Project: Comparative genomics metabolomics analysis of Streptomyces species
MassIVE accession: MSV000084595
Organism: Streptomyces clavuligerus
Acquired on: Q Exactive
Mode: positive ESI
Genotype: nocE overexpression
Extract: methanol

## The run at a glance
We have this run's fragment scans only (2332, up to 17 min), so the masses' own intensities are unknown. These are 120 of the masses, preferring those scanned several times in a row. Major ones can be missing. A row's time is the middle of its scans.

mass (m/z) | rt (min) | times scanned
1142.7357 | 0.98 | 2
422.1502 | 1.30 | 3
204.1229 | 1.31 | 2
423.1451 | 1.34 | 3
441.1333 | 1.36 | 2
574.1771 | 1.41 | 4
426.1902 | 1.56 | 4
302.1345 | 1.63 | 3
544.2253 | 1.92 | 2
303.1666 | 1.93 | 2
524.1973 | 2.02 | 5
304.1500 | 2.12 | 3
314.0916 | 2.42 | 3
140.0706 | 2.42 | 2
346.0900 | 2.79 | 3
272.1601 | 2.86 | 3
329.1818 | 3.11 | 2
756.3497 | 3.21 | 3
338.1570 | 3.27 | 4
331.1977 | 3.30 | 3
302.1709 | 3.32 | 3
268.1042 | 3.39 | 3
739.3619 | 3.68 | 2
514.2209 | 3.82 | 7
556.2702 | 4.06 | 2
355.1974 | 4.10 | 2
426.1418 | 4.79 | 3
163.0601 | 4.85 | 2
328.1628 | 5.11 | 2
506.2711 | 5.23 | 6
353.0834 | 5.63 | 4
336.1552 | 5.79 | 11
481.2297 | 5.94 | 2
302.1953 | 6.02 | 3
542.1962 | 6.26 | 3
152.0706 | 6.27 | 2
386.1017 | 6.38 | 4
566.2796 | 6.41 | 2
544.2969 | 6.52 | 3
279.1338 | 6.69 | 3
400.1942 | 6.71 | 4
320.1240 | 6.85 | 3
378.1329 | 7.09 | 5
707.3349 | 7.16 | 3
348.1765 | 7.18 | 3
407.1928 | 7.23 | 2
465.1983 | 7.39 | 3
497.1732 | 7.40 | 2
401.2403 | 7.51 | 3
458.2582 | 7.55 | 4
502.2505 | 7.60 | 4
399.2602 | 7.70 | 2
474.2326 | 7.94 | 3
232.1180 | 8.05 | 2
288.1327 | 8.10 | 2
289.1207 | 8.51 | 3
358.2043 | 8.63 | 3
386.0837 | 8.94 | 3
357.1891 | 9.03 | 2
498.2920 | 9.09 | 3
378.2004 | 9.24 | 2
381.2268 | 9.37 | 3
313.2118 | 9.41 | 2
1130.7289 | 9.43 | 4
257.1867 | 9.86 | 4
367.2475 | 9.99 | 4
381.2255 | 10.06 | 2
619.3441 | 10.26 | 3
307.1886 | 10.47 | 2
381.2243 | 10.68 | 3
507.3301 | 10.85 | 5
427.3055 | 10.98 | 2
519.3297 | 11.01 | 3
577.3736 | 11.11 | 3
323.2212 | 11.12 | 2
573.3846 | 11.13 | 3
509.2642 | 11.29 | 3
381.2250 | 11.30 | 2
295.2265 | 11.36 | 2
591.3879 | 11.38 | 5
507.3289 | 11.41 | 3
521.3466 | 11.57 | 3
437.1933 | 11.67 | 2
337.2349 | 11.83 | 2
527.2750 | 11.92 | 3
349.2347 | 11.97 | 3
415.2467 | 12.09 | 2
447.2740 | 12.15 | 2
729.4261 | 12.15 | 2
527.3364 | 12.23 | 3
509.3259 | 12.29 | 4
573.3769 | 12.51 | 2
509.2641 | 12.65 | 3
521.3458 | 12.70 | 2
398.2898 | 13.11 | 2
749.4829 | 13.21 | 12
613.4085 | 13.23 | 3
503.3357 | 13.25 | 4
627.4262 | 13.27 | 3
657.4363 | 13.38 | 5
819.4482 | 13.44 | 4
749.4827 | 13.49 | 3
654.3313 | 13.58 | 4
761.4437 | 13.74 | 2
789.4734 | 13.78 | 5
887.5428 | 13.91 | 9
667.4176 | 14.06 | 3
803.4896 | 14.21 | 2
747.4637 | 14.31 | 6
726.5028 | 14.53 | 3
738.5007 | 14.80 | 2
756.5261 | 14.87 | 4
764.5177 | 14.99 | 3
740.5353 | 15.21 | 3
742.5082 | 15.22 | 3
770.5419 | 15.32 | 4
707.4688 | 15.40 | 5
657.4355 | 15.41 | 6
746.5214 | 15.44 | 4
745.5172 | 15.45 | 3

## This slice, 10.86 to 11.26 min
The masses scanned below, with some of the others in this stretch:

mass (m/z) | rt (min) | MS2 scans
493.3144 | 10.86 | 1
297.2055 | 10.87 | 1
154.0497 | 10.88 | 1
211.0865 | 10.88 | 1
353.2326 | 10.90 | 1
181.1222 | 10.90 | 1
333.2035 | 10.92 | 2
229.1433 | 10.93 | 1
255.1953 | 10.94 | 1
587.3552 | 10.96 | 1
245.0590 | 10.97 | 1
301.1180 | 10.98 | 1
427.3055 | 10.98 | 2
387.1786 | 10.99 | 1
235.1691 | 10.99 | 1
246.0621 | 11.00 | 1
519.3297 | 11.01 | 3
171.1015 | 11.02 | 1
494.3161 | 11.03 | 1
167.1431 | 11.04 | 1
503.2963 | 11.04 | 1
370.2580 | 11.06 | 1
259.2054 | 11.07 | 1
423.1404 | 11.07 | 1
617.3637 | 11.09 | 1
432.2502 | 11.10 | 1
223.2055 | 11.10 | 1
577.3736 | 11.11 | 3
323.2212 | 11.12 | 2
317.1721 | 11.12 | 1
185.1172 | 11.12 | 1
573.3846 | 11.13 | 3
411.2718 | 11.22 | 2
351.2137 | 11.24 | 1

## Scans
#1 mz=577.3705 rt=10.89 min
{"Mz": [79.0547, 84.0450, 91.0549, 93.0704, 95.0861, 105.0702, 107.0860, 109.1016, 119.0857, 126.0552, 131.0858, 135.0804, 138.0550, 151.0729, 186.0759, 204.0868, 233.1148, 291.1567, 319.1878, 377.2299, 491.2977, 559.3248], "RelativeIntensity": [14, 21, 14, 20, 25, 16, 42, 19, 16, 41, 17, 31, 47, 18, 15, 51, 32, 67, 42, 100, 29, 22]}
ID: Fragments with one fitting formula: 138.0550 C7H8NO2+, 135.0804 C9H11O+, 131.0858 C10H11+, 126.0552 C6H8NO2+, 119.0857 C9H11+, 109.1016 C8H13+, 107.0860 C8H11+, 105.0702 C8H9+, 95.0861 C7H11+, 93.0704 C7H9+, 84.0450 C4H6NO+, 79.0547 C6H7+.

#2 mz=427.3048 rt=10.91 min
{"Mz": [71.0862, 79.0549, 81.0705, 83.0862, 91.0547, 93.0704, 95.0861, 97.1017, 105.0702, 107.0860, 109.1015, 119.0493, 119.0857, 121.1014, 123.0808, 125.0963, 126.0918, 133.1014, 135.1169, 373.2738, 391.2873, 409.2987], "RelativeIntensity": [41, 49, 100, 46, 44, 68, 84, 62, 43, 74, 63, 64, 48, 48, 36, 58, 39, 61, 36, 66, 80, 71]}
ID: Precursor loses 3 H2O to 373.2738. Fragments with one fitting formula: 135.1169 C10H15+, 133.1014 C10H13+, 126.0918 C7H12NO+, 125.0963 C8H13O+, 123.0808 C8H11O+, 121.1014 C9H13+, 119.0857 C9H11+, 109.1015 C8H13+, 107.0860 C8H11+, 105.0702 C8H9+, 97.1017 C7H13+, 95.0861 C7H11+, 93.0704 C7H9+, 91.0547 C7H7+, 81.0705 C6H9+.

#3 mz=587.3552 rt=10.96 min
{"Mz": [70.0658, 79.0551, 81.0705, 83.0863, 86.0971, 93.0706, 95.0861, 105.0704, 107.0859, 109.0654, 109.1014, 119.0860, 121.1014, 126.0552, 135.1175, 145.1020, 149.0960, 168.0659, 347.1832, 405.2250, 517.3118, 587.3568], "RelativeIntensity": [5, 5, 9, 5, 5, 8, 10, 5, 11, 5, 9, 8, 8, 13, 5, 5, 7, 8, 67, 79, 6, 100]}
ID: Fragments with one fitting formula: 168.0659 C8H10NO3+, 149.0960 C10H13O+, 135.1175 C10H15+, 126.0552 C6H8NO2+, 121.1014 C9H13+, 119.0860 C9H11+, 109.1014 C8H13+, 107.0859 C8H11+, 105.0704 C8H9+, 95.0861 C7H11+, 81.0705 C6H9+.

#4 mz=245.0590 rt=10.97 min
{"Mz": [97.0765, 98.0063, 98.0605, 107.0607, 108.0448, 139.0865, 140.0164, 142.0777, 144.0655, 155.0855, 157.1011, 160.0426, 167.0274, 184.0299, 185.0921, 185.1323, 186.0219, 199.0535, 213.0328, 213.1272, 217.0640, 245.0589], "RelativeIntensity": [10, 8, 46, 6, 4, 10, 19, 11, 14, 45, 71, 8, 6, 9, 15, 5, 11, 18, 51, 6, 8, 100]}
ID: Tentative composition C9H13N2O4S+. (p = 0.59).
Fragment ions:
m/z 97.0765 C5H9N2+
m/z 98.0063 C4H4NS+
m/z 98.0605 C5H8NO+
m/z 107.0607 C6H7N2+
m/z 108.0448 C6H6NO+
m/z 139.0865 C7H11N2O+
m/z 140.0164 C6H6NOS+
m/z 144.0655 C6H10NO3+
m/z 160.0426 C6H10NO2S+ (loss of C3H3NO2)
m/z 167.0274 C7H7N2OS+ (loss of C2H6O3)
m/z 184.0299 C7H8N2O2S+•
m/z 185.0921 C8H13N2O3+ (loss of COS)
m/z 186.0219 C7H8NO3S+ (loss of C2H5NO)
m/z 199.0535 C8H11N2O2S+ (loss of CH2O2)
m/z 213.0328 C8H9N2O3S+ (loss of CH4O)
m/z 217.0640 C8H13N2O3S+ (loss of CO)
m/z 245.0589 C9H13N2O4S+ (precursor)

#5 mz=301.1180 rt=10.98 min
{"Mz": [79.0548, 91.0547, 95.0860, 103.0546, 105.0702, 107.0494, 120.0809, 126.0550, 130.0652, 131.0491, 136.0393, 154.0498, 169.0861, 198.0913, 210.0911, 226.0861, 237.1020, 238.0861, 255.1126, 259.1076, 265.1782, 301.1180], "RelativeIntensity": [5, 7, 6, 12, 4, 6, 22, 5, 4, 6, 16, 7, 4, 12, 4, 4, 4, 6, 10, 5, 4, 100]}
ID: C16H17N2O4+; most likely C16H16N2O4 as [M+H]+. No structure assigned. (p = 0.89).
Fragment ions:
m/z 79.0548 C6H7+
m/z 91.0547 C7H7+
m/z 95.0860 C7H11+
m/z 103.0546 C8H7+
m/z 105.0702 C8H9+
m/z 107.0494 C7H7O+
m/z 120.0809 C8H10N+
m/z 126.0550 C6H8NO2+
m/z 130.0652 C9H8N+
m/z 131.0491 C9H7O+
m/z 136.0393 C7H6NO2+
m/z 154.0498 C7H8NO3+
m/z 169.0861 C9H13O3+
m/z 198.0913 C13H12NO+
m/z 210.0911 C14H12NO+ (loss of C2H5NO3)
m/z 226.0861 C14H12NO2+ (loss of C2H5NO2)
m/z 237.1020 C15H13N2O+ (loss of CH2O2 + H2O)
m/z 238.0861 C15H12NO2+ (loss of CH5NO2)
m/z 255.1126 C15H15N2O2+ (loss of CH2O2)
m/z 259.1076 C14H15N2O3+ (loss of C2H2O)
m/z 301.1180 C16H17N2O4+ (precursor)

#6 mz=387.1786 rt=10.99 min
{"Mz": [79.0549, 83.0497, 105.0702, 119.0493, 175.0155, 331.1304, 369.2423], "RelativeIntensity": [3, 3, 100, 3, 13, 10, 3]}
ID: Tentative composition C22H27O6+. (p = 0.64).
Fragment ions:
m/z 105.0702 C8H9+
Possible structures for C22H26O6 [M+H]+ (probability):
Cc1ccc(C2OC3COC(c4ccc(C)cc4)OC3C(C(O)CO)O2)cc1: 0.49
none of these: 0.51

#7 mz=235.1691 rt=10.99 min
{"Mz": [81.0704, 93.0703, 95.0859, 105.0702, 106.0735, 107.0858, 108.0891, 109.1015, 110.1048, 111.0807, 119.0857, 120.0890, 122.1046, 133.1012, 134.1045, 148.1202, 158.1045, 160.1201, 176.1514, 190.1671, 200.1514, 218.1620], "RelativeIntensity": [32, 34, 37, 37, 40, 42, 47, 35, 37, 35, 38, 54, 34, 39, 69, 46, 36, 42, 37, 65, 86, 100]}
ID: C15H23O2+; most likely C15H22O2 as [M+H]+. No structure assigned. Some main peaks are unassigned, so the spectrum may be mixed.

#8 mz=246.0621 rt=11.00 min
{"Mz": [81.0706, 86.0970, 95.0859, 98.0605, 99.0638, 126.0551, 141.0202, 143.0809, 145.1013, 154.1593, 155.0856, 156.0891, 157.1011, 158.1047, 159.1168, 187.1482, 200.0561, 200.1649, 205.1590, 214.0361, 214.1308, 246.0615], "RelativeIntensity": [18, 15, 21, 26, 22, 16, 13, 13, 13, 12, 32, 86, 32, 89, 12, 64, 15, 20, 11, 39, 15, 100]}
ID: Precursor loses CH4O to 214.0361, CH2O2 to 200.0561. Fragments with one fitting formula: 126.0551 C6H8NO2+, 98.0605 C5H8NO+.

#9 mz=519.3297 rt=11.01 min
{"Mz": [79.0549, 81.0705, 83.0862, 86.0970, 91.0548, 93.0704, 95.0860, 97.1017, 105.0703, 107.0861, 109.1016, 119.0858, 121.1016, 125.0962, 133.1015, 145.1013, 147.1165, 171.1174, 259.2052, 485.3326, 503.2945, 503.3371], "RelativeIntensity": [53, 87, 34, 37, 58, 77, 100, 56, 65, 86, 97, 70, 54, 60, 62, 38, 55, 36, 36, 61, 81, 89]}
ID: Fragments with one fitting formula: 171.1174 C13H15+, 147.1165 C11H15+, 145.1013 C11H13+, 133.1015 C10H13+, 125.0962 C8H13O+, 121.1016 C9H13+, 119.0858 C9H11+, 109.1016 C8H13+, 107.0861 C8H11+, 105.0703 C8H9+, 97.1017 C7H13+, 95.0860 C7H11+, 93.0704 C7H9+, 91.0548 C7H7+, 86.0970 C5H12N+, 81.0705 C6H9+.

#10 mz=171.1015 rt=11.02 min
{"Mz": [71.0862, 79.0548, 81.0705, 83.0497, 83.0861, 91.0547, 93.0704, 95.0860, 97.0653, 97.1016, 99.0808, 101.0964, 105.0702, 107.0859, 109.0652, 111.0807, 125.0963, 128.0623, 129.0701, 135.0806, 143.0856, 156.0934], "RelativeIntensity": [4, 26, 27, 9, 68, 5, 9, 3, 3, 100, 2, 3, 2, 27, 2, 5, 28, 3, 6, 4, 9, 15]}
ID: Composition C9H15O3+; not identified further. (p = 1.00).
Fragment ions:
m/z 79.0548 C6H7+ (loss of C3H8O3)
m/z 81.0705 C6H9+ (loss of C3H6O3)
m/z 83.0497 C5H7O+ (loss of C4H8O2)
m/z 83.0861 C6H11+ (loss of C3H4O3)
m/z 91.0547 C7H7+
m/z 93.0704 C7H9+ (loss of C2H6O3)
m/z 97.1016 C7H13+ (loss of C2H2O3)
m/z 107.0859 C8H11+ (loss of CH2O2 + H2O)
m/z 111.0807 C7H11O+ (loss of C2H4O2)
m/z 125.0963 C8H13O+ (loss of CH2O2)

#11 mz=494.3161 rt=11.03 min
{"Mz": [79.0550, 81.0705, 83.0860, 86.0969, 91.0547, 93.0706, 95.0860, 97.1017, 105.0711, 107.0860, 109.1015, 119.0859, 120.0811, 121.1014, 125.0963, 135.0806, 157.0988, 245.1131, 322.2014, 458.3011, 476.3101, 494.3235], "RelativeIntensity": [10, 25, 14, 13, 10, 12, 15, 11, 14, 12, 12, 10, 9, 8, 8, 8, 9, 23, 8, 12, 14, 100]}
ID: Fragments with one fitting formula: 135.0806 C9H11O+, 125.0963 C8H13O+, 121.1014 C9H13+, 120.0811 C8H10N+, 119.0859 C9H11+, 109.1015 C8H13+, 107.0860 C8H11+, 97.1017 C7H13+, 95.0860 C7H11+, 91.0547 C7H7+, 86.0969 C5H12N+, 83.0860 C6H11+.

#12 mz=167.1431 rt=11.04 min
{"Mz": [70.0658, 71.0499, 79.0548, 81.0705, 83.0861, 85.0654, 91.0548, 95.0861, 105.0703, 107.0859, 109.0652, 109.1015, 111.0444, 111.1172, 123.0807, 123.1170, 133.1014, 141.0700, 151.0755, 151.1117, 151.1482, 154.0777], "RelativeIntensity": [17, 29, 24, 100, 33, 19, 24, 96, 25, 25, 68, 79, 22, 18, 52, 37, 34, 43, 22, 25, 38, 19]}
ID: Fragments with one fitting formula: 151.1482 C11H19+, 151.1117 C10H15O+, 123.1170 C9H15+, 123.0807 C8H11O+, 111.1172 C8H15+, 109.1015 C8H13+, 109.0652 C7H9O+, 107.0859 C8H11+, 95.0861 C7H11+, 85.0654 C5H9O+, 83.0861 C6H11+.

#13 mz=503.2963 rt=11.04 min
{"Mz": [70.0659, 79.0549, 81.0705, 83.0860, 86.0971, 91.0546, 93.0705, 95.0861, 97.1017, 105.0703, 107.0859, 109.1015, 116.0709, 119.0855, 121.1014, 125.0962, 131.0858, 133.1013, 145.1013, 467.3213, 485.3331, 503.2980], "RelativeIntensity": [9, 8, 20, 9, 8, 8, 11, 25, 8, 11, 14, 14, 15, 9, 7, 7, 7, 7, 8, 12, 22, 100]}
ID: Precursor loses HCl to 467.3213. Fragments with one fitting formula: 145.1013 C11H13+, 133.1013 C10H13+, 131.0858 C10H11+, 125.0962 C8H13O+, 121.1014 C9H13+, 119.0855 C9H11+, 116.0709 C5H10NO2+, 109.1015 C8H13+, 107.0859 C8H11+, 105.0703 C8H9+, 97.1017 C7H13+, 95.0861 C7H11+, 93.0705 C7H9+, 91.0546 C7H7+, 83.0860 C6H11+.

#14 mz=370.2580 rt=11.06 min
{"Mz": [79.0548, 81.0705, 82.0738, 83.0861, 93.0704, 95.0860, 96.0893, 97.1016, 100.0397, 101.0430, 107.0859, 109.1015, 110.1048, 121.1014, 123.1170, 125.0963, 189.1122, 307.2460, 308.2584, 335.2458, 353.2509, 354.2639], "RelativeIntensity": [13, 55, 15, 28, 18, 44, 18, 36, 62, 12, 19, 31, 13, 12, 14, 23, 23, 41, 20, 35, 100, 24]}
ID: Tentative composition C20H36NO5+. (p = 0.59).
Fragment ions:
m/z 79.0548 C6H7+
m/z 81.0705 C6H9+
m/z 83.0861 C6H11+
m/z 93.0704 C7H9+
m/z 95.0860 C7H11+
m/z 97.1016 C7H13+
m/z 100.0397 C4H6NO2+
m/z 107.0859 C8H11+
m/z 109.1015 C8H13+
m/z 121.1014 C9H13+
m/z 123.1170 C9H15+
m/z 125.0963 C8H13O+
m/z 189.1122 C9H17O4+
m/z 308.2584 C19H34NO2+ (loss of CH2O3)
m/z 335.2458 C20H33NO3+•

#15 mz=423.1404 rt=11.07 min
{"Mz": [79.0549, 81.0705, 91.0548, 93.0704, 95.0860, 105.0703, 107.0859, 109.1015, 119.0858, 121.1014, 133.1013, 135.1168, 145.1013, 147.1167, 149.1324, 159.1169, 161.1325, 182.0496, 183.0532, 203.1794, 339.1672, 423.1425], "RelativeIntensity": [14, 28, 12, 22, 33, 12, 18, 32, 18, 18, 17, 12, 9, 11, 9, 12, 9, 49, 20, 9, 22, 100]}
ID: C22H24NaO7+; most likely C22H24O7 as [M+Na]+. No structure assigned. This scan alone may not settle the call. (p = 0.81).
Fragment ions:
m/z 79.0549 C6H7+
m/z 81.0705 C6H9+
m/z 91.0548 C7H7+
m/z 93.0704 C7H9+
m/z 95.0860 C7H11+
m/z 105.0703 C8H9+
m/z 107.0859 C8H11+
m/z 109.1015 C8H13+
m/z 119.0858 C9H11+
m/z 121.1014 C9H13+
m/z 133.1013 C10H13+
m/z 135.1168 C10H15+
m/z 145.1013 C11H13+
m/z 147.1167 C11H15+
m/z 149.1324 C11H17+
m/z 159.1169 C12H15+
m/z 161.1325 C12H17+
m/z 423.1425 C22H24NaO7+ (precursor)

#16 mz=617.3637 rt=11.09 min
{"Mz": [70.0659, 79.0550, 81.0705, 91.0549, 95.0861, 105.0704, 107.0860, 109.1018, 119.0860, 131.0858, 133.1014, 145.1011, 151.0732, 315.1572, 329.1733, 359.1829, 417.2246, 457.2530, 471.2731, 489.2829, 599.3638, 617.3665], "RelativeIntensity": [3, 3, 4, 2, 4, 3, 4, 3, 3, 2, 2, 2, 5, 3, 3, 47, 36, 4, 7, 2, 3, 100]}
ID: Tentative composition C33H54NaO9+. (p = 0.59).
Fragment ions:
m/z 79.0550 C6H7+
m/z 81.0705 C6H9+
m/z 91.0549 C7H7+
m/z 95.0861 C7H11+
m/z 105.0704 C8H9+
m/z 107.0860 C8H11+
m/z 109.1018 C8H13+
m/z 119.0860 C9H11+
m/z 131.0858 C10H11+
m/z 133.1014 C10H13+
m/z 145.1011 C11H13+
m/z 151.0732 C7H12NaO2+
m/z 315.1572 C17H24NaO4+
m/z 329.1733 C18H26NaO4+
m/z 359.1829 C19H28NaO5+
m/z 417.2246 C22H34NaO6+
m/z 471.2731 C26H40NaO6+
m/z 489.2829 C26H42NaO7+
m/z 617.3665 C33H54NaO9+ (precursor)

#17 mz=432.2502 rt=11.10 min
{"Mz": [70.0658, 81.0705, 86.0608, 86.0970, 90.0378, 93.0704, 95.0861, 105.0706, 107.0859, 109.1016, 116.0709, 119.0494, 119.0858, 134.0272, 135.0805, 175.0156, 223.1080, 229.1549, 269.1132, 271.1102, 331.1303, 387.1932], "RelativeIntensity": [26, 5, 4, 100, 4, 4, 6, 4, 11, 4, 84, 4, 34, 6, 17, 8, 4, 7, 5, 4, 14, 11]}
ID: Precursor loses C2H7N to 387.1932. Fragments with one fitting formula: 135.0805 C9H11O+, 119.0858 C9H11+, 116.0709 C5H10NO2+, 107.0859 C8H11+, 95.0861 C7H11+, 86.0970 C5H12N+.

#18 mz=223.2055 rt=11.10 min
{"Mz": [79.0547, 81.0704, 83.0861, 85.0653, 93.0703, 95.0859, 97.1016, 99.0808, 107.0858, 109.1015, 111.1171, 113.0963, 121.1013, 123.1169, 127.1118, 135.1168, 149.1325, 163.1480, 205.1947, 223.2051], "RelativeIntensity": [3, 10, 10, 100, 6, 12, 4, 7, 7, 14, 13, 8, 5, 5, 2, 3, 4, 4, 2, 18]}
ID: Composition C15H27O+; not identified further. (p = 1.00).
Fragment ions:
m/z 81.0704 C6H9+
m/z 83.0861 C6H11+
m/z 85.0653 C5H9O+
m/z 93.0703 C7H9+
m/z 95.0859 C7H11+
m/z 99.0808 C6H11O+
m/z 107.0858 C8H11+
m/z 109.1015 C8H13+
m/z 111.1171 C8H15+
m/z 113.0963 C7H13O+
m/z 121.1013 C9H13+
m/z 123.1169 C9H15+
m/z 163.1480 C12H19+ (loss of C3H8O)
m/z 223.2051 C15H27O+ (precursor)

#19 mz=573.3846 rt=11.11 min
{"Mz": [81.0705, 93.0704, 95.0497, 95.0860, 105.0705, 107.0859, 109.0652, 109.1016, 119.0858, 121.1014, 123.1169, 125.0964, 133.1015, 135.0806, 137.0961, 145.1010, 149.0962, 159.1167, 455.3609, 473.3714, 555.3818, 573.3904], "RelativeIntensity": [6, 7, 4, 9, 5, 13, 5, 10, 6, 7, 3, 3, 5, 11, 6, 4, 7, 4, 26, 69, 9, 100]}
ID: Fragments with one fitting formula: 159.1167 C12H15+, 149.0962 C10H13O+, 145.1010 C11H13+, 137.0961 C9H13O+, 135.0806 C9H11O+, 133.1015 C10H13+, 121.1014 C9H13+, 119.0858 C9H11+, 109.1016 C8H13+, 109.0652 C7H9O+, 107.0859 C8H11+, 105.0705 C8H9+, 95.0860 C7H11+, 95.0497 C6H7O+, 93.0704 C7H9+, 81.0705 C6H9+.

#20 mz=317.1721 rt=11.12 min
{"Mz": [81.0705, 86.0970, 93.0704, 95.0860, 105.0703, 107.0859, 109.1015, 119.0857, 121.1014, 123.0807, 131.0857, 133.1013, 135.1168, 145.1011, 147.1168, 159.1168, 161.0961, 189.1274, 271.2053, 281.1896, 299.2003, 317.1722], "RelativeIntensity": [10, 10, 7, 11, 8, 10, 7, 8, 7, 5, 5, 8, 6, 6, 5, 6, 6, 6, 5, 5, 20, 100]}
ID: Fragments with one fitting formula: 159.1168 C12H15+, 147.1168 C11H15+, 145.1011 C11H13+, 135.1168 C10H15+, 133.1013 C10H13+, 131.0857 C10H11+, 123.0807 C8H11O+, 121.1014 C9H13+, 119.0857 C9H11+, 109.1015 C8H13+, 107.0859 C8H11+, 105.0703 C8H9+, 95.0860 C7H11+, 93.0704 C7H9+, 86.0970 C5H12N+, 81.0705 C6H9+.

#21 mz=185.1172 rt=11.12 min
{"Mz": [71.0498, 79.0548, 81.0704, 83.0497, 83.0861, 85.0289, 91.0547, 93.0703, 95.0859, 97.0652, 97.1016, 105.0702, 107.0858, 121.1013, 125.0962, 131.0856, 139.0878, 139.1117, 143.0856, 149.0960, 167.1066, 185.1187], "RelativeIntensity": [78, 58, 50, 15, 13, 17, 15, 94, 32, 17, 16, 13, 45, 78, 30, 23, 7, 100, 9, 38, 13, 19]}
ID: C10H17O3+; most likely C10H16O3 as [M+H]+. No structure assigned. (p = 0.83).
Fragment ions:
m/z 71.0498 C4H7O+
m/z 79.0548 C6H7+
m/z 81.0704 C6H9+
m/z 83.0497 C5H7O+
m/z 83.0861 C6H11+
m/z 85.0289 C4H5O2+
m/z 91.0547 C7H7+
m/z 93.0703 C7H9+ (loss of C3H8O3)
m/z 95.0859 C7H11+ (loss of C3H6O3)
m/z 97.0652 C6H9O+ (loss of C4H8O2)
m/z 97.1016 C7H13+ (loss of C3H4O3)
m/z 105.0702 C8H9+
m/z 107.0858 C8H11+ (loss of C2H6O3)
m/z 121.1013 C9H13+ (loss of CH2O2 + H2O)
m/z 125.0962 C8H13O+ (loss of C2H4O2)
m/z 131.0856 C10H11+ (loss of 3 H2O)
m/z 139.1117 C9H15O+ (loss of CH2O2)
m/z 149.0960 C10H13O+ (loss of 2 H2O)
m/z 167.1066 C10H15O2+ (loss of H2O)
m/z 185.1187 C10H17O3+ (precursor)

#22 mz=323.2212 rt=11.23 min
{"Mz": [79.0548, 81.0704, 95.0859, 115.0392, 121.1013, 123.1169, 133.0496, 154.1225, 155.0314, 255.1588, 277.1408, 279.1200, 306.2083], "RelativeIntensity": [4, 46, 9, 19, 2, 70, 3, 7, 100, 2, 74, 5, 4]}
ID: Composition C19H31O4+; not identified further. This scan alone may not settle the call. Some main peaks are unassigned, so the spectrum may be mixed.

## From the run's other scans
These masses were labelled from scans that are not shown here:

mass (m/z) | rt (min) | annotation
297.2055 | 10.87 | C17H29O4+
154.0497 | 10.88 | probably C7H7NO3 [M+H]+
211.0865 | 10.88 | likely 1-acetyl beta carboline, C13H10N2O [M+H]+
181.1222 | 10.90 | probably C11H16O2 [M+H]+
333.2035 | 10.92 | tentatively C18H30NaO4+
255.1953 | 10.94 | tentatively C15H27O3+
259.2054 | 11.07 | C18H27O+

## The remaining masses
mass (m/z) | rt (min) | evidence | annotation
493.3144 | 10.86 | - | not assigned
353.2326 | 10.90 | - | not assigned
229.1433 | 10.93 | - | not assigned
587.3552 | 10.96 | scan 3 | not assigned
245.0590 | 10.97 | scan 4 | tentatively C9H13N2O4S+
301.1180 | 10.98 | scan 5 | probably C16H16N2O4 [M+H]+
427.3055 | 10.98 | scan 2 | not assigned
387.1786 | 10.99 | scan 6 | tentatively C22H27O6+
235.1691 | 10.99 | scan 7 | probably C15H22O2 [M+H]+ (the spectrum may be mixed)
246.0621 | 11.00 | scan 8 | not assigned
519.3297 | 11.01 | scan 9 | not assigned
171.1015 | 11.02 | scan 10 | C9H15O3+
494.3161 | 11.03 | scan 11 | not assigned
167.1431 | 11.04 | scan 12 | not assigned
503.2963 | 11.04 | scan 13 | not assigned
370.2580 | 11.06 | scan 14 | tentatively C20H36NO5+
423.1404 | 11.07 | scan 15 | probably C22H24O7 [M+Na]+
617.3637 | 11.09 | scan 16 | tentatively C33H54NaO9+
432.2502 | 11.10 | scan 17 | not assigned
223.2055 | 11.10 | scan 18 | C15H27O+
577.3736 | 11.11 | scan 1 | not assigned
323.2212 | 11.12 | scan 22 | probably C19H31O4+ (the spectrum may be mixed)
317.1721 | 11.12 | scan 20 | not assigned
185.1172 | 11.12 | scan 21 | probably C10H16O3 [M+H]+
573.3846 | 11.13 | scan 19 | not assigned
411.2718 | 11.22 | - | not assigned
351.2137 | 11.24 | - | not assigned